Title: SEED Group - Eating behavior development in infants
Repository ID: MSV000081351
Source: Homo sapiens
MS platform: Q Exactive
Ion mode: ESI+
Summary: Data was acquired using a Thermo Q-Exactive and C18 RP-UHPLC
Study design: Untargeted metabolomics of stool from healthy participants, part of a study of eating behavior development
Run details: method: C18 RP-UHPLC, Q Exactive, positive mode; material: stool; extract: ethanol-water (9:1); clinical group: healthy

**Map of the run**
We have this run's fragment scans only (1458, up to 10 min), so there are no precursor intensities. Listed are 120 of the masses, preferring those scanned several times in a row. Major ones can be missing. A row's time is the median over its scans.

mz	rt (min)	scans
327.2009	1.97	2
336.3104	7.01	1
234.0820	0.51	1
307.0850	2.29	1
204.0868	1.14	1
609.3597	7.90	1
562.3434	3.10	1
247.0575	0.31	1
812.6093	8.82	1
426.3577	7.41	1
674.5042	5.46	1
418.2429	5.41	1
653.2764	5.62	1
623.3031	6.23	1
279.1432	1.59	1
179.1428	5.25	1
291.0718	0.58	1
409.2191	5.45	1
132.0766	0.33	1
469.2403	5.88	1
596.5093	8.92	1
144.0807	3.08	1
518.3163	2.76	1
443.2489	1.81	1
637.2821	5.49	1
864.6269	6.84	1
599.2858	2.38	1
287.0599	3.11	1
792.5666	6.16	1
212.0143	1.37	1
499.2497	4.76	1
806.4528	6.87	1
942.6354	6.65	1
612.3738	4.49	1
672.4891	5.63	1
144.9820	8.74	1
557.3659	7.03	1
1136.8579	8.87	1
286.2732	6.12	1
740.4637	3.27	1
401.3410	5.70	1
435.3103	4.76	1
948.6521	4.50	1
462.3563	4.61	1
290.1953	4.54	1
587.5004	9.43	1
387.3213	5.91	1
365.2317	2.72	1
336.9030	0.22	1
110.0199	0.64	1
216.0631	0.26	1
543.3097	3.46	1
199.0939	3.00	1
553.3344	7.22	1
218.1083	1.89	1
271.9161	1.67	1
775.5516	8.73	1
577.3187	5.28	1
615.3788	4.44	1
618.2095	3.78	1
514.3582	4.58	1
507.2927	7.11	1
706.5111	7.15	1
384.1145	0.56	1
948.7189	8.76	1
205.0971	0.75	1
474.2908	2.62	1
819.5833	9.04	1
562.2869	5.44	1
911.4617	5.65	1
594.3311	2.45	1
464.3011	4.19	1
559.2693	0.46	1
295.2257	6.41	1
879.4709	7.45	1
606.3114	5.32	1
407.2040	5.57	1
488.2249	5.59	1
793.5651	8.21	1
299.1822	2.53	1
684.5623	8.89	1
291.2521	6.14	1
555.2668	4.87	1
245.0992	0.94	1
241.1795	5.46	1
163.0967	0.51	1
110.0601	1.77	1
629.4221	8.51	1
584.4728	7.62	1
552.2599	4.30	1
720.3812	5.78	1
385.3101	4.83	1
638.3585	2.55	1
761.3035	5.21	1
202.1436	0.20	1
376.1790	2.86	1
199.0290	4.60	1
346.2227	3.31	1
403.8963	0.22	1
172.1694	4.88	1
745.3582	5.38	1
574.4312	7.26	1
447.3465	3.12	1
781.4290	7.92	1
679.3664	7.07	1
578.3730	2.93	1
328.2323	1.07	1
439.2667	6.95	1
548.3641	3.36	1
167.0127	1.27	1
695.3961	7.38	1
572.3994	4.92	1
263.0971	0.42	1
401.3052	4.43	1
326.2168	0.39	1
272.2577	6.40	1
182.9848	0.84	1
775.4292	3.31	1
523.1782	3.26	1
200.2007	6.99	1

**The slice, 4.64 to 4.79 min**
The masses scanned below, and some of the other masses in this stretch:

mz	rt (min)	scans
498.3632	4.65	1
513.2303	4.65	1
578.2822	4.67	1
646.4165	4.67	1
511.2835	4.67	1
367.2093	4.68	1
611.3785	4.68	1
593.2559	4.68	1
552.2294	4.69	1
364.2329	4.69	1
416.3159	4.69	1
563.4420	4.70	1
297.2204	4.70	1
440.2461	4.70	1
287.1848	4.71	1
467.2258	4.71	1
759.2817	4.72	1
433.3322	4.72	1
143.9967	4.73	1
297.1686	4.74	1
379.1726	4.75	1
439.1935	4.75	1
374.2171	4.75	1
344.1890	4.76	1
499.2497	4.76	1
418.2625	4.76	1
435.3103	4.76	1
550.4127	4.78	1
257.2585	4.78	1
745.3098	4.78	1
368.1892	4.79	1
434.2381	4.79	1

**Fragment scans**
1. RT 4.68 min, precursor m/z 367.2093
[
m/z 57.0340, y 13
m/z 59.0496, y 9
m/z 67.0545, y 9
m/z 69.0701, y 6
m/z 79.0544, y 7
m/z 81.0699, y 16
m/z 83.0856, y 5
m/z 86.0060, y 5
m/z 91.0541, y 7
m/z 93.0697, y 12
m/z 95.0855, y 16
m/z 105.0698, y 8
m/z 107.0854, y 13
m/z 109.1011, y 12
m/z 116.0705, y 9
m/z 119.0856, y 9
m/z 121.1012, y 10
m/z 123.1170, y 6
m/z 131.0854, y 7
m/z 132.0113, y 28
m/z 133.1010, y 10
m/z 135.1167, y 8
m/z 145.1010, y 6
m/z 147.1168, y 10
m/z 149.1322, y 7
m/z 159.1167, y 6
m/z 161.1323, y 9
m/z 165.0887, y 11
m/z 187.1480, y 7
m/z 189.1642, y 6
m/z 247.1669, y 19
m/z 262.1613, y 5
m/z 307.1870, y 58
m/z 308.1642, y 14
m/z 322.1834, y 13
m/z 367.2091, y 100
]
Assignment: Ion formula probably C18H32NaO6+.
Peak assignments: 57.0340 = C3H5O+; 59.0496 = C3H7O+; 67.0545 = C5H7+; 69.0701 = C5H9+; 79.0544 = C6H7+; 81.0699 = C6H9+; 83.0856 = C6H11+; 91.0541 = C7H7+; 93.0697 = C7H9+; 95.0855 = C7H11+; 105.0698 = C8H9+; 107.0854 = C8H11+; 109.1011 = C8H13+; 119.0856 = C9H11+; 123.1170 = C9H15+; 131.0854 = C10H11+; 135.1167 = C10H15+; 145.1010 = C11H13+; 147.1168 = C11H15+; 149.1322 = C11H17+; 159.1167 = C12H15+; 161.1323 = C12H17+; 165.0887 = C8H14NaO2+; 187.1480 = C14H19+; 189.1642 = C14H21+; 247.1669 = C14H24NaO2+; 307.1870 = C16H28NaO4+ (loss of C2H4O2); 367.2091 = precursor

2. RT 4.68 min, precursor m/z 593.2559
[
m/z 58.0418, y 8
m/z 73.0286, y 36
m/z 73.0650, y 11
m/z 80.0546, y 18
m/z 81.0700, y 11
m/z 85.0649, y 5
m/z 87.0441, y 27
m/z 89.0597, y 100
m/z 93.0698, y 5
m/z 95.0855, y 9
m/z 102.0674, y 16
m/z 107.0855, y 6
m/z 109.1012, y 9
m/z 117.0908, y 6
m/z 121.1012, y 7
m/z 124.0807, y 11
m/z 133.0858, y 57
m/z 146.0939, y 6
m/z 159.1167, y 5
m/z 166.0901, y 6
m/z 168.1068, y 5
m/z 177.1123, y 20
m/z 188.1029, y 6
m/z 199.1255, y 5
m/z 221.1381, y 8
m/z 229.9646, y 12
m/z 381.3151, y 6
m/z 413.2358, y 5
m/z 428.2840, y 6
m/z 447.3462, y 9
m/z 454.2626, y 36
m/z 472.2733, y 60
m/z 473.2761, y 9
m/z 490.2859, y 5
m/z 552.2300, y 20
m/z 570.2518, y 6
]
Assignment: Fragments with one fitting formula: 159.1167 C12H15+, 109.1012 C8H13+, 107.0855 C8H11+, 95.0855 C7H11+, 93.0698 C7H9+, 89.0597 C4H9O2+, 87.0441 C4H7O2+, 85.0649 C5H9O+, 81.0700 C6H9+, 73.0650 C4H9O+, 73.0286 C3H5O2+. Often a marker: 89.0597 (polyethylene glycol unit); isomers are possible.

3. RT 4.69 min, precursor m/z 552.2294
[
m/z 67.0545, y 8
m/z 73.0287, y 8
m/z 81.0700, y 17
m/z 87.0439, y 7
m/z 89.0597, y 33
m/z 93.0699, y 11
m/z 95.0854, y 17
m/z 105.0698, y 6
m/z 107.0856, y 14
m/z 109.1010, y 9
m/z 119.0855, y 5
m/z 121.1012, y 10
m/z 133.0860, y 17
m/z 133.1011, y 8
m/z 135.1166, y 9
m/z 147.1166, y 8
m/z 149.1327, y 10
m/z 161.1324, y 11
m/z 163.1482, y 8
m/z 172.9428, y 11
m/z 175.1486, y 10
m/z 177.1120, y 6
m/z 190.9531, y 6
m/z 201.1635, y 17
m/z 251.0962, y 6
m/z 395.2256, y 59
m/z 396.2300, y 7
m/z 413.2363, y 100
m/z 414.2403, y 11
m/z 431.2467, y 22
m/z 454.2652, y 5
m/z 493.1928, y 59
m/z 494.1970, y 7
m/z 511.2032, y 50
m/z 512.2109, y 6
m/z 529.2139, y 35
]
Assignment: Fragments with one fitting formula: 163.1482 C12H19+, 161.1324 C12H17+, 149.1327 C11H17+, 147.1166 C11H15+, 135.1166 C10H15+, 119.0855 C9H11+, 109.1010 C8H13+, 107.0856 C8H11+, 105.0698 C8H9+, 95.0854 C7H11+, 93.0699 C7H9+, 89.0597 C4H9O2+, 87.0439 C4H7O2+, 81.0700 C6H9+, 73.0287 C3H5O2+, 67.0545 C5H7+. Often a marker: 89.0597 (polyethylene glycol unit); isomers are possible.

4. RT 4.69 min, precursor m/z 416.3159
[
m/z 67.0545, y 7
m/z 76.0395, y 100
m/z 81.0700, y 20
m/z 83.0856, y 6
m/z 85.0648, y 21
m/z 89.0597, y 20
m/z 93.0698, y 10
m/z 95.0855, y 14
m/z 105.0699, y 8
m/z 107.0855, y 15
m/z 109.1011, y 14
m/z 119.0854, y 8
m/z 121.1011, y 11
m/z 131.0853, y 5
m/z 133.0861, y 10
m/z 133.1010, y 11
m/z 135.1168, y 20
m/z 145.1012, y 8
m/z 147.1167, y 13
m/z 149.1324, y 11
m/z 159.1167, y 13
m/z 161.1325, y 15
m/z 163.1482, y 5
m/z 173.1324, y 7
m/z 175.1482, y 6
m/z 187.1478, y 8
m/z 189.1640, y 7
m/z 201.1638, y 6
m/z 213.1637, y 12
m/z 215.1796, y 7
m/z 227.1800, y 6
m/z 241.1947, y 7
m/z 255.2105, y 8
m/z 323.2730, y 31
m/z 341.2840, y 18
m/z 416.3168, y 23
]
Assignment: [M+H-H2O]+ of C26H43NO4; best candidate, uncertain: Glycolithocholic acid, CC(CCC(=O)NCC(=O)O)C1CCC2C3CCC4CC(O)CCC4(C)C3CCC12C. Likely class: Steroids and steroid derivatives.
Structure candidates for C26H43NO4 [M+H-H2O]+, most likely first: 0.63 Glycolithocholic acid, CC(CCC(=O)NCC(=O)O)C1CCC2C3CCC4CC(O)CCC4(C)C3CCC12C; 0.37 none of these
Peak assignments: 67.0545 = C5H7+; 76.0395 = C2H6NO2+; 81.0700 = C6H9+; 83.0856 = C6H11+; 85.0648 = C5H9O+; 93.0698 = C7H9+; 95.0855 = C7H11+; 105.0699 = C8H9+; 107.0855 = C8H11+; 109.1011 = C8H13+; 119.0854 = C9H11+; 131.0853 = C10H11+; 135.1168 = C10H15+; 145.1012 = C11H13+; 147.1167 = C11H15+; 149.1324 = C11H17+; 159.1167 = C12H15+; 161.1325 = C12H17+; 163.1482 = C12H19+; 173.1324 = C13H17+; 175.1482 = C13H19+; 187.1478 = C14H19+; 189.1640 = C14H21+; 201.1638 = C15H21+; 213.1637 = C16H21+; 215.1796 = C16H23+; 227.1800 = C17H23+; 241.1947 = C18H25+; 255.2105 = C19H27+; 323.2730 = C24H35+ (loss of C2H7NO3); 341.2840 = C24H37O+ (loss of C2H5NO2); 416.3168 = precursor

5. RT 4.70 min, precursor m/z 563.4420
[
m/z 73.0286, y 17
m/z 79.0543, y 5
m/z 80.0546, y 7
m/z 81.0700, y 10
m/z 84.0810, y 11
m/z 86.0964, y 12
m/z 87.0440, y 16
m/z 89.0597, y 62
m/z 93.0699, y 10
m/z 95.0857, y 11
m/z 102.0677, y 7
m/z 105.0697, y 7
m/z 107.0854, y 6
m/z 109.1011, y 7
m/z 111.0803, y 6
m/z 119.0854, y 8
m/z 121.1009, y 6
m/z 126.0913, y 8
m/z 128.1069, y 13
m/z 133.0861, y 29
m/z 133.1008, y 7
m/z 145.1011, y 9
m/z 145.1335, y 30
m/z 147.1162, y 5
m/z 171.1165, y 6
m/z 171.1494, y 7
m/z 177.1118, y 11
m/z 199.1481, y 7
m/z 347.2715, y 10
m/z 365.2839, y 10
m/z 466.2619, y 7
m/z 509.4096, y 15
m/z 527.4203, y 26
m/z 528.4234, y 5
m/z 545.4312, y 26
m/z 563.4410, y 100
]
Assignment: Ion C33H59N2O5+, likely [M+H]+ of C33H58N2O5; structure open. Likely class: Steroids and steroid derivatives.
Peak assignments: 73.0286 = C3H5O2+; 79.0543 = C6H7+; 81.0700 = C6H9+; 84.0810 = C5H10N+; 86.0964 = C5H12N+; 87.0440 = C4H7O2+; 93.0699 = C7H9+; 95.0857 = C7H11+; 105.0697 = C8H9+; 107.0854 = C8H11+; 109.1011 = C8H13+; 111.0803 = C7H11O+; 119.0854 = C9H11+; 126.0913 = C7H12NO+; 128.1069 = C7H14NO+; 145.1011 = C11H13+; 145.1335 = C7H17N2O+; 147.1162 = C11H15+; 171.1165 = C13H15+; 171.1494 = C9H19N2O+; 199.1481 = C15H19+; 509.4096 = C33H53N2O2+ (loss of 3 H2O); 527.4203 = C33H55N2O3+ (loss of 2 H2O); 545.4312 = C33H57N2O4+ (loss of H2O); 563.4410 = precursor

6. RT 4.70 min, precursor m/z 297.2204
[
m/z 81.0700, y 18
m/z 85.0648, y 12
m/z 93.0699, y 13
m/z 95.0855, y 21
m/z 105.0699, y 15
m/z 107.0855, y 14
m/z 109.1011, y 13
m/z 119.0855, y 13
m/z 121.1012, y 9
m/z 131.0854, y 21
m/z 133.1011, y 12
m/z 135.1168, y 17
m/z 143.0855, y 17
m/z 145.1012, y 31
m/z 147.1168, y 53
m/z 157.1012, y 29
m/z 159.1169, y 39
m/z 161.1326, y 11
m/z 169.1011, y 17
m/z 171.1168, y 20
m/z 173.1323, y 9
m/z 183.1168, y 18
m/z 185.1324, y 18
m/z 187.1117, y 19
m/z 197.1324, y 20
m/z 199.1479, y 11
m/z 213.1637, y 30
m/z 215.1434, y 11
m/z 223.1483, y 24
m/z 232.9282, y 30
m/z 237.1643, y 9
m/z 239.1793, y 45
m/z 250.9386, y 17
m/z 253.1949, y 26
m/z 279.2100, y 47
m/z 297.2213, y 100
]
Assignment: Ion formula C21H29O+; adduct and structure open. Likely class: Steroids and steroid derivatives.
Peak assignments: 81.0700 = C6H9+; 85.0648 = C5H9O+; 93.0699 = C7H9+; 95.0855 = C7H11+; 105.0699 = C8H9+; 107.0855 = C8H11+; 109.1011 = C8H13+; 119.0855 = C9H11+; 131.0854 = C10H11+; 135.1168 = C10H15+; 143.0855 = C11H11+; 145.1012 = C11H13+; 147.1168 = C11H15+; 157.1012 = C12H13+; 159.1169 = C12H15+; 161.1326 = C12H17+; 169.1011 = C13H13+; 171.1168 = C13H15+; 173.1323 = C13H17+; 183.1168 = C14H15+; 185.1324 = C14H17+; 187.1117 = C13H15O+; 197.1324 = C15H17+; 199.1479 = C15H19+ (loss of C6H10O); 213.1637 = C16H21+ (loss of C5H8O); 215.1434 = C15H19O+ (loss of C6H10); 223.1483 = C17H19+ (loss of C4H10O); 237.1643 = C18H21+ (loss of C3H8O); 239.1793 = C18H23+ (loss of C3H6O); 253.1949 = C19H25+ (loss of C2H4O); 279.2100 = C21H27+ (loss of H2O); 297.2213 = precursor

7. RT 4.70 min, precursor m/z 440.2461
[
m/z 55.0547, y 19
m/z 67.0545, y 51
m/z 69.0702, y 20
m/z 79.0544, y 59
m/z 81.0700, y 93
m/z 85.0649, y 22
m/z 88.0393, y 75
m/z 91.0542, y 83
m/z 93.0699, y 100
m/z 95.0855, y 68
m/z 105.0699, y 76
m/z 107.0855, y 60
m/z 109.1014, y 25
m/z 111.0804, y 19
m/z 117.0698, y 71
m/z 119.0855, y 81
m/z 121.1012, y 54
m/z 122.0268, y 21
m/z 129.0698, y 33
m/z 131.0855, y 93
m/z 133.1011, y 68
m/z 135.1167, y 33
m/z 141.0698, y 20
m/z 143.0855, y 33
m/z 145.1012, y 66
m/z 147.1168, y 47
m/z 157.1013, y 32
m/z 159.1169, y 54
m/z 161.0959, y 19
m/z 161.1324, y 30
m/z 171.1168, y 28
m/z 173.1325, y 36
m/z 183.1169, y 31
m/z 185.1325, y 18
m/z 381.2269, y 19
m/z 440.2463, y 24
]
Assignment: Tentatively LTE4, CCCCCC=CCC=CC=CC=CC(SCC(N)C(=O)O)C(O)CCCC(=O)O or a related isomer (C23H37NO5S, [M+H]+).
Peak assignments: 55.0547 = C4H7+; 67.0545 = C5H7+; 69.0702 = C5H9+; 79.0544 = C6H7+; 81.0700 = C6H9+; 85.0649 = C5H9O+; 88.0393 = C3H6NO2+; 91.0542 = C7H7+; 93.0699 = C7H9+; 95.0855 = C7H11+; 105.0699 = C8H9+; 107.0855 = C8H11+; 109.1014 = C8H13+; 111.0804 = C7H11O+; 117.0698 = C9H9+; 119.0855 = C9H11+; 122.0268 = C3H8NO2S+; 129.0698 = C10H9+; 131.0855 = C10H11+; 135.1167 = C10H15+; 141.0698 = C11H9+; 143.0855 = C11H11+; 145.1012 = C11H13+; 147.1168 = C11H15+; 157.1013 = C12H13+; 159.1169 = C12H15+; 161.0959 = C11H13O+; 161.1324 = C12H17+; 171.1168 = C13H15+; 173.1325 = C13H17+; 183.1169 = C14H15+; 185.1325 = C14H17+; 440.2463 = precursor

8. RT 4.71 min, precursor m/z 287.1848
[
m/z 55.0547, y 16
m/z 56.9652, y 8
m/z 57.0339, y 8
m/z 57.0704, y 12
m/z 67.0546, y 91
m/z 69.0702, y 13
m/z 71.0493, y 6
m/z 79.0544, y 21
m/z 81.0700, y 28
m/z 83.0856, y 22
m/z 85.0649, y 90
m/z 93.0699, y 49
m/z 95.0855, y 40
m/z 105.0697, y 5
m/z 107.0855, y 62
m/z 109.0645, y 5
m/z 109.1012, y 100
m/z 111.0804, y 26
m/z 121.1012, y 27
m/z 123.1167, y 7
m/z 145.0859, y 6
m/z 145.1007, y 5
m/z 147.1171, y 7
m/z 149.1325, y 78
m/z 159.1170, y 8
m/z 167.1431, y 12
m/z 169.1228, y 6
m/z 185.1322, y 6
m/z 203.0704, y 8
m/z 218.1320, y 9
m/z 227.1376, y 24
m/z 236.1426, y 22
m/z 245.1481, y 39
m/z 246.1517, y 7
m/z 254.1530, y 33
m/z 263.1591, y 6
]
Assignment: Ion C15H27O5+, likely [M+H]+ of C15H26O5; structure open.
Peak assignments: 55.0547 = C4H7+; 57.0339 = C3H5O+; 57.0704 = C4H9+; 67.0546 = C5H7+; 69.0702 = C5H9+; 71.0493 = C4H7O+; 79.0544 = C6H7+; 81.0700 = C6H9+; 83.0856 = C6H11+; 85.0649 = C5H9O+; 93.0699 = C7H9+; 95.0855 = C7H11+; 105.0697 = C8H9+; 107.0855 = C8H11+; 109.0645 = C7H9O+; 109.1012 = C8H13+; 111.0804 = C7H11O+; 123.1167 = C9H15+; 145.0859 = C7H13O3+; 145.1007 = C11H13+; 147.1171 = C11H15+; 149.1325 = C11H17+; 159.1170 = C12H15+; 167.1431 = C11H19O+; 169.1228 = C10H17O2+; 185.1322 = C14H17+

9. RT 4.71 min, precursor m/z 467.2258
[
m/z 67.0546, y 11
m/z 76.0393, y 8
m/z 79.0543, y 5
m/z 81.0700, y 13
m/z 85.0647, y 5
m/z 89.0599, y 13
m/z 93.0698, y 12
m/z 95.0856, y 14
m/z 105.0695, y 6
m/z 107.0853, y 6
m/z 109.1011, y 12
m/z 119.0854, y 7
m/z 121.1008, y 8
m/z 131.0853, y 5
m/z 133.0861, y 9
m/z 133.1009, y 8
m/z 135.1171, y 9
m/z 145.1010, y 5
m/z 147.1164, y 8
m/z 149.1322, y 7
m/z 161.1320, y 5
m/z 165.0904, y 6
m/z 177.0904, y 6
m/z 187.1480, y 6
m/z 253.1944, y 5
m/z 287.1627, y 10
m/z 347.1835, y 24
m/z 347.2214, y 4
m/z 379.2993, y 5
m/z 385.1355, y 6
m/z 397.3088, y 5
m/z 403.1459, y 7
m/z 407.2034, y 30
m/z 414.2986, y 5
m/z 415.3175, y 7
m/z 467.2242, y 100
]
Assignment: Ion C22H36NaO9+, likely [M+Na]+ of C22H36O9; structure open.
Peak assignments: 67.0546 = C5H7+; 79.0543 = C6H7+; 81.0700 = C6H9+; 85.0647 = C5H9O+; 89.0599 = C4H9O2+; 93.0698 = C7H9+; 95.0856 = C7H11+; 105.0695 = C8H9+; 107.0853 = C8H11+; 109.1011 = C8H13+; 119.0854 = C9H11+; 131.0853 = C10H11+; 135.1171 = C10H15+; 145.1010 = C11H13+; 147.1164 = C11H15+; 149.1322 = C11H17+; 161.1320 = C12H17+; 165.0904 = C10H13O2+; 177.0904 = C11H13O2+; 187.1480 = C14H19+; 253.1944 = C19H25+; 287.1627 = C16H24NaO3+; 347.1835 = C18H28NaO5+; 347.2214 = C21H31O4+; 407.2034 = C20H32NaO7+ (loss of C2H4O2); 467.2242 = precursor

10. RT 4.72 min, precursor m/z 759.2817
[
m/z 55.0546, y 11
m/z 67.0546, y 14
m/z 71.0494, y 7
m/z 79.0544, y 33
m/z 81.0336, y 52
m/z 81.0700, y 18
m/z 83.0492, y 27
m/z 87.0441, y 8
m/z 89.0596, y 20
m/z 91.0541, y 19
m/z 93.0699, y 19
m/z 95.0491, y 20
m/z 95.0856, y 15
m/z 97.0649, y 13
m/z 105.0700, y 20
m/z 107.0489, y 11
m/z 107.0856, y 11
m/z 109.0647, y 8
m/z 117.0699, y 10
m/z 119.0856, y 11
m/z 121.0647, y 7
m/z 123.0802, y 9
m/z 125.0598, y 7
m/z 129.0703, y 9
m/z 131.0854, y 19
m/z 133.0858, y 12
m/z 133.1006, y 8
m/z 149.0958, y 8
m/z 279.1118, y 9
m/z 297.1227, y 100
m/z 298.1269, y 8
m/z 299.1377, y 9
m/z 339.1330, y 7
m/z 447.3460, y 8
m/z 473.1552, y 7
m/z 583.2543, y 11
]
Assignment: Ion formula probably C39H43N4O12+.
Peak assignments: 55.0546 = C4H7+; 67.0546 = C5H7+; 71.0494 = C4H7O+; 79.0544 = C6H7+; 81.0336 = C5H5O+; 81.0700 = C6H9+; 83.0492 = C5H7O+; 87.0441 = C4H7O2+; 89.0596 = C4H9O2+; 91.0541 = C7H7+; 93.0699 = C7H9+; 95.0491 = C6H7O+; 95.0856 = C7H11+; 97.0649 = C6H9O+; 105.0700 = C8H9+; 107.0489 = C7H7O+; 107.0856 = C8H11+; 109.0647 = C7H9O+; 117.0699 = C9H9+; 119.0856 = C9H11+; 121.0647 = C8H9O+; 123.0802 = C8H11O+; 125.0598 = C7H9O2+; 129.0703 = C10H9+; 131.0854 = C10H11+; 149.0958 = C10H13O+; 279.1118 = C17H15N2O2+; 297.1227 = C17H17N2O3+; 299.1377 = C17H19N2O3+; 339.1330 = C19H19N2O4+; 473.1552 = C23H25N2O9+

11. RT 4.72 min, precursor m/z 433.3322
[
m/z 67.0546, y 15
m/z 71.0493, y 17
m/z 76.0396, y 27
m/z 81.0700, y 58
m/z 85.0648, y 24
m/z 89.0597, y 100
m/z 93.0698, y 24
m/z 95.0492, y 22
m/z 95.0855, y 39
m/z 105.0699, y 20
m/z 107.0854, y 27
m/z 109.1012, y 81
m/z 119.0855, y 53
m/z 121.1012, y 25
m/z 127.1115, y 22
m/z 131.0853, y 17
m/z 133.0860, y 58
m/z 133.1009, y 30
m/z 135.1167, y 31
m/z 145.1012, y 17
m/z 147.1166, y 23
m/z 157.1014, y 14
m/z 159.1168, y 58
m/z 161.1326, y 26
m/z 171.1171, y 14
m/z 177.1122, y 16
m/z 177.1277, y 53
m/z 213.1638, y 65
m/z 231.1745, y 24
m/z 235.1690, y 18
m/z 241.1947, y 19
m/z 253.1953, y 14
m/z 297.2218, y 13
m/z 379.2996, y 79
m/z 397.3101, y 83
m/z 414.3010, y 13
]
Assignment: Ion formula C27H45O4+; adduct and structure open. A better scan would help confirm this.
Structure candidates for C27H44O4 [M+H]+, most likely first: 0.32 Calcitetrol, C=C1C(=CC=C2CCCC3(C)C2CCC3C(C)CCC(O)C(C)(C)O)CC(O)CC1O; 0.68 none of these
Peak assignments: 67.0546 = C5H7+; 71.0493 = C4H7O+; 81.0700 = C6H9+; 85.0648 = C5H9O+; 93.0698 = C7H9+; 95.0492 = C6H7O+; 95.0855 = C7H11+; 105.0699 = C8H9+; 107.0854 = C8H11+; 109.1012 = C8H13+; 119.0855 = C9H11+; 127.1115 = C8H15O+; 131.0853 = C10H11+; 135.1167 = C10H15+; 145.1012 = C11H13+; 147.1166 = C11H15+; 157.1014 = C12H13+; 159.1168 = C12H15+; 161.1326 = C12H17+; 171.1171 = C13H15+; 177.1277 = C12H17O+; 213.1638 = C16H21+; 231.1745 = C16H23O+; 235.1690 = C15H23O2+; 241.1947 = C18H25+; 379.2996 = C27H39O+ (loss of 3 H2O); 397.3101 = C27H41O2+ (loss of 2 H2O)

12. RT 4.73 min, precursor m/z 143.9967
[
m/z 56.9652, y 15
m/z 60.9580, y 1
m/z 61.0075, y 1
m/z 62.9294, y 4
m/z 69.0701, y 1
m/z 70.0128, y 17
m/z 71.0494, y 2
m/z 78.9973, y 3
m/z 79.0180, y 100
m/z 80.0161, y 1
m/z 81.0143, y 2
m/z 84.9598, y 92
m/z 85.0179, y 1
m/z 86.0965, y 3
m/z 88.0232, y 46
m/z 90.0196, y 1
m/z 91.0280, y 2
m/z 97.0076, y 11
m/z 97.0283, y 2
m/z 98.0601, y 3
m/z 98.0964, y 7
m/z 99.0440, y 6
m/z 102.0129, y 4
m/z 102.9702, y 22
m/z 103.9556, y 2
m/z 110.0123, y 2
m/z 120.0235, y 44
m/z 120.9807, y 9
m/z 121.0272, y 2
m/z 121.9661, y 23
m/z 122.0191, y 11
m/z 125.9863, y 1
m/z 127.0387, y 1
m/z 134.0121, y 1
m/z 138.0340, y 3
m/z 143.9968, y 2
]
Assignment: Fragments with one fitting formula: 79.0180 C5H3O+.

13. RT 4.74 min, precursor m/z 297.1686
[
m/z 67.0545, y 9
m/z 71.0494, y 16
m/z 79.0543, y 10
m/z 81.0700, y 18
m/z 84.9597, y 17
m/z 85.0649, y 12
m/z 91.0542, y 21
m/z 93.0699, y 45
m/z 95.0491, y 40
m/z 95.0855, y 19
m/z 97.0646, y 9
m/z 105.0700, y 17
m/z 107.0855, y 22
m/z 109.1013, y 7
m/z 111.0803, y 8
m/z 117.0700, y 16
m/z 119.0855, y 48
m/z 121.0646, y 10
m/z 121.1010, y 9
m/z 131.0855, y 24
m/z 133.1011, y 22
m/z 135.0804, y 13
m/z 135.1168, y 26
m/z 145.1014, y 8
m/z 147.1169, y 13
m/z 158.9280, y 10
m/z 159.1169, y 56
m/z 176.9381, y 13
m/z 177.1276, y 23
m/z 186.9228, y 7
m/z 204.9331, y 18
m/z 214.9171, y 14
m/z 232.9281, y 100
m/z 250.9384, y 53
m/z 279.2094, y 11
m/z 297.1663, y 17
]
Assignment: Ion formula probably C16H25O5+. This spectrum alone may not be enough to confirm it.
Peak assignments: 67.0545 = C5H7+; 71.0494 = C4H7O+; 79.0543 = C6H7+; 81.0700 = C6H9+; 85.0649 = C5H9O+; 91.0542 = C7H7+; 93.0699 = C7H9+; 95.0491 = C6H7O+; 95.0855 = C7H11+; 97.0646 = C6H9O+; 105.0700 = C8H9+; 107.0855 = C8H11+; 109.1013 = C8H13+; 111.0803 = C7H11O+; 117.0700 = C9H9+; 119.0855 = C9H11+; 121.0646 = C8H9O+; 131.0855 = C10H11+; 135.0804 = C9H11O+; 135.1168 = C10H15+; 145.1014 = C11H13+; 147.1169 = C11H15+; 159.1169 = C12H15+; 177.1276 = C12H17O+; 297.1663 = precursor

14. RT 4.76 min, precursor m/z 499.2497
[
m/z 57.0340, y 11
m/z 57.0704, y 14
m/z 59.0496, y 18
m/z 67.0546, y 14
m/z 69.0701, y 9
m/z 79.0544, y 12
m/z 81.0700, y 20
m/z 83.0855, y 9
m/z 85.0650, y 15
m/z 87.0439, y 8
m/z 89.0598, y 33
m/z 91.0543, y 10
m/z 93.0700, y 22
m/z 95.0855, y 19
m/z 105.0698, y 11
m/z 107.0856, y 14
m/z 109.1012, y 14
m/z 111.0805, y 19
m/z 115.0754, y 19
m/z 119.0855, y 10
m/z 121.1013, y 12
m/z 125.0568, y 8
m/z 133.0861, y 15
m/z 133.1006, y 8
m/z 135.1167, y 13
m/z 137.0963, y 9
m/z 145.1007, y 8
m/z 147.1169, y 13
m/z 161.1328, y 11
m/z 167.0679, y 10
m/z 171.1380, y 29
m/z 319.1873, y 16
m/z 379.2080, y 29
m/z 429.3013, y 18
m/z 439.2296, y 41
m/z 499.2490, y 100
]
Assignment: Ion formula probably C23H40NaO10+.
Peak assignments: 57.0340 = C3H5O+; 57.0704 = C4H9+; 59.0496 = C3H7O+; 67.0546 = C5H7+; 69.0701 = C5H9+; 79.0544 = C6H7+; 81.0700 = C6H9+; 83.0855 = C6H11+; 85.0650 = C5H9O+; 87.0439 = C4H7O2+; 89.0598 = C4H9O2+; 91.0543 = C7H7+; 93.0700 = C7H9+; 95.0855 = C7H11+; 105.0698 = C8H9+; 107.0856 = C8H11+; 109.1012 = C8H13+; 111.0805 = C7H11O+; 115.0754 = C6H11O2+; 119.0855 = C9H11+; 125.0568 = C5H10NaO2+; 135.1167 = C10H15+; 137.0963 = C9H13O+; 145.1007 = C11H13+; 147.1169 = C11H15+; 161.1328 = C12H17+; 167.0679 = C7H12NaO3+; 171.1380 = C10H19O2+; 319.1873 = C17H28NaO4+; 379.2080 = C19H32NaO6+; 439.2296 = C21H36NaO8+ (loss of C2H4O2); 499.2490 = precursor

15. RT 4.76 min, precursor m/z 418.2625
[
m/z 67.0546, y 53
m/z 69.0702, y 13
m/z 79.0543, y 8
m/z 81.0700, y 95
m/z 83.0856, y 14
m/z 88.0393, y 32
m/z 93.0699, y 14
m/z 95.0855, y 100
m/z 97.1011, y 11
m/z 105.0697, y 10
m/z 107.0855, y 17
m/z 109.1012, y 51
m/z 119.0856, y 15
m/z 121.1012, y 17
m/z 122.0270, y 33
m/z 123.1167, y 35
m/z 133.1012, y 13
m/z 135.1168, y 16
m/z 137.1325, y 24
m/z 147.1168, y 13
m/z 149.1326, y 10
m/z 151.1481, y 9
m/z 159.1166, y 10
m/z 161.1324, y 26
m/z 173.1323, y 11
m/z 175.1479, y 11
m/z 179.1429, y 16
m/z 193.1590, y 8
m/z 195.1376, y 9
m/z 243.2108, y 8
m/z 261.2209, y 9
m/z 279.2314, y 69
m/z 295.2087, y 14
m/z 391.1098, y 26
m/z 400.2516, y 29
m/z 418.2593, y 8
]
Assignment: Ion C21H40NO5S+, likely [M+H]+ of C21H39NO5S; structure open.
Structure candidates for C21H39NO5S [M+H]+, most likely first: 0.12 CCCCCC(O)C(CC=CCCCCCCCC(=O)O)SCC(N)C(=O)O (in silico); 0.88 none of these
Peak assignments: 67.0546 = C5H7+; 69.0702 = C5H9+; 79.0543 = C6H7+; 81.0700 = C6H9+; 83.0856 = C6H11+; 88.0393 = C3H6NO2+; 93.0699 = C7H9+; 95.0855 = C7H11+; 97.1011 = C7H13+; 105.0697 = C8H9+; 107.0855 = C8H11+; 109.1012 = C8H13+; 119.0856 = C9H11+; 122.0270 = C3H8NO2S+; 123.1167 = C9H15+; 135.1168 = C10H15+; 137.1325 = C10H17+; 147.1168 = C11H15+; 149.1326 = C11H17+; 151.1481 = C11H19+; 159.1166 = C12H15+; 161.1324 = C12H17+; 173.1323 = C13H17+; 175.1479 = C13H19+; 179.1429 = C12H19O+; 193.1590 = C13H21O+; 195.1376 = C12H19O2+; 243.2108 = C18H27+; 261.2209 = C18H29O+; 279.2314 = C18H31O2+; 295.2087 = C18H31OS+; 400.2516 = C21H38NO4S+ (loss of H2O); 418.2593 = precursor

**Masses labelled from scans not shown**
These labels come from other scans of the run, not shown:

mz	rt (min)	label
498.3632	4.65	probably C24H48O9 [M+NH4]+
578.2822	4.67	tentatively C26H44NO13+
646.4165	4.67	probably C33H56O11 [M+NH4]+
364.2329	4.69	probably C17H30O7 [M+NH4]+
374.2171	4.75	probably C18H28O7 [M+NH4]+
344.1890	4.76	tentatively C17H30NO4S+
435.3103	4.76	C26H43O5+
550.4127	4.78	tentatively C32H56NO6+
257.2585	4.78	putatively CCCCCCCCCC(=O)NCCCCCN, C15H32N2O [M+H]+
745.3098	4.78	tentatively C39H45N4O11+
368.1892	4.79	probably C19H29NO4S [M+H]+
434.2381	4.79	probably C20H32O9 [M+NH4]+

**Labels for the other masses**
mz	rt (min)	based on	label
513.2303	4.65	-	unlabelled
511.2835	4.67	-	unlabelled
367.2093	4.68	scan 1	tentatively C18H32NaO6+
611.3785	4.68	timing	probably [M+H-H2O]+ of the molecule that gives 646.4165 (C33H56O11)
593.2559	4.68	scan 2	unlabelled
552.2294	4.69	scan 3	unlabelled
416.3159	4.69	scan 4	tentatively Glycolithocholic acid, C26H43NO4 [M+H-H2O]+
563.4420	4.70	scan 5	probably C33H58N2O5 [M+H]+
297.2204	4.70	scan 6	C21H29O+
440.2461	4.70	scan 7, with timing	tentatively LTE4 or an isomer, C23H37NO5S [M+H]+, though it may just be [M+Na]+ of the molecule that gives 418.2625 (C21H39NO5S)
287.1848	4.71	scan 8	probably C15H26O5 [M+H]+
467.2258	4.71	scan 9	probably C22H36O9 [M+Na]+
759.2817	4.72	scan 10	tentatively C39H43N4O12+
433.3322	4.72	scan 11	probably C27H45O4+
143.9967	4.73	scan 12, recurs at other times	unlabelled (perhaps background, or a peak's tail)
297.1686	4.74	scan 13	tentatively C16H25O5+
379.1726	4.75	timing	probably [M+Na]+ of the molecule that gives 374.2171 (C18H28O7)
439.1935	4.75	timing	probably [M+Na]+ of the molecule that gives 434.2381 (C20H32O9)
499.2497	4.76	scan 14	tentatively C23H40NaO10+
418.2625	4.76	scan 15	probably C21H39NO5S [M+H]+

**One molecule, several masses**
- At 4.67 min, 2 masses probably come from one molecule, C33H56O11: 646.4165 [M+NH4]+ and 611.3785 [M+H-H2O]+.
- At 4.75 min, 2 masses probably come from one molecule, C18H28O7: 374.2171 [M+NH4]+ and 379.1726 [M+Na]+.
- At 4.79 min, 2 masses probably come from one molecule, C20H32O9: 434.2381 [M+NH4]+ and 439.1935 [M+Na]+.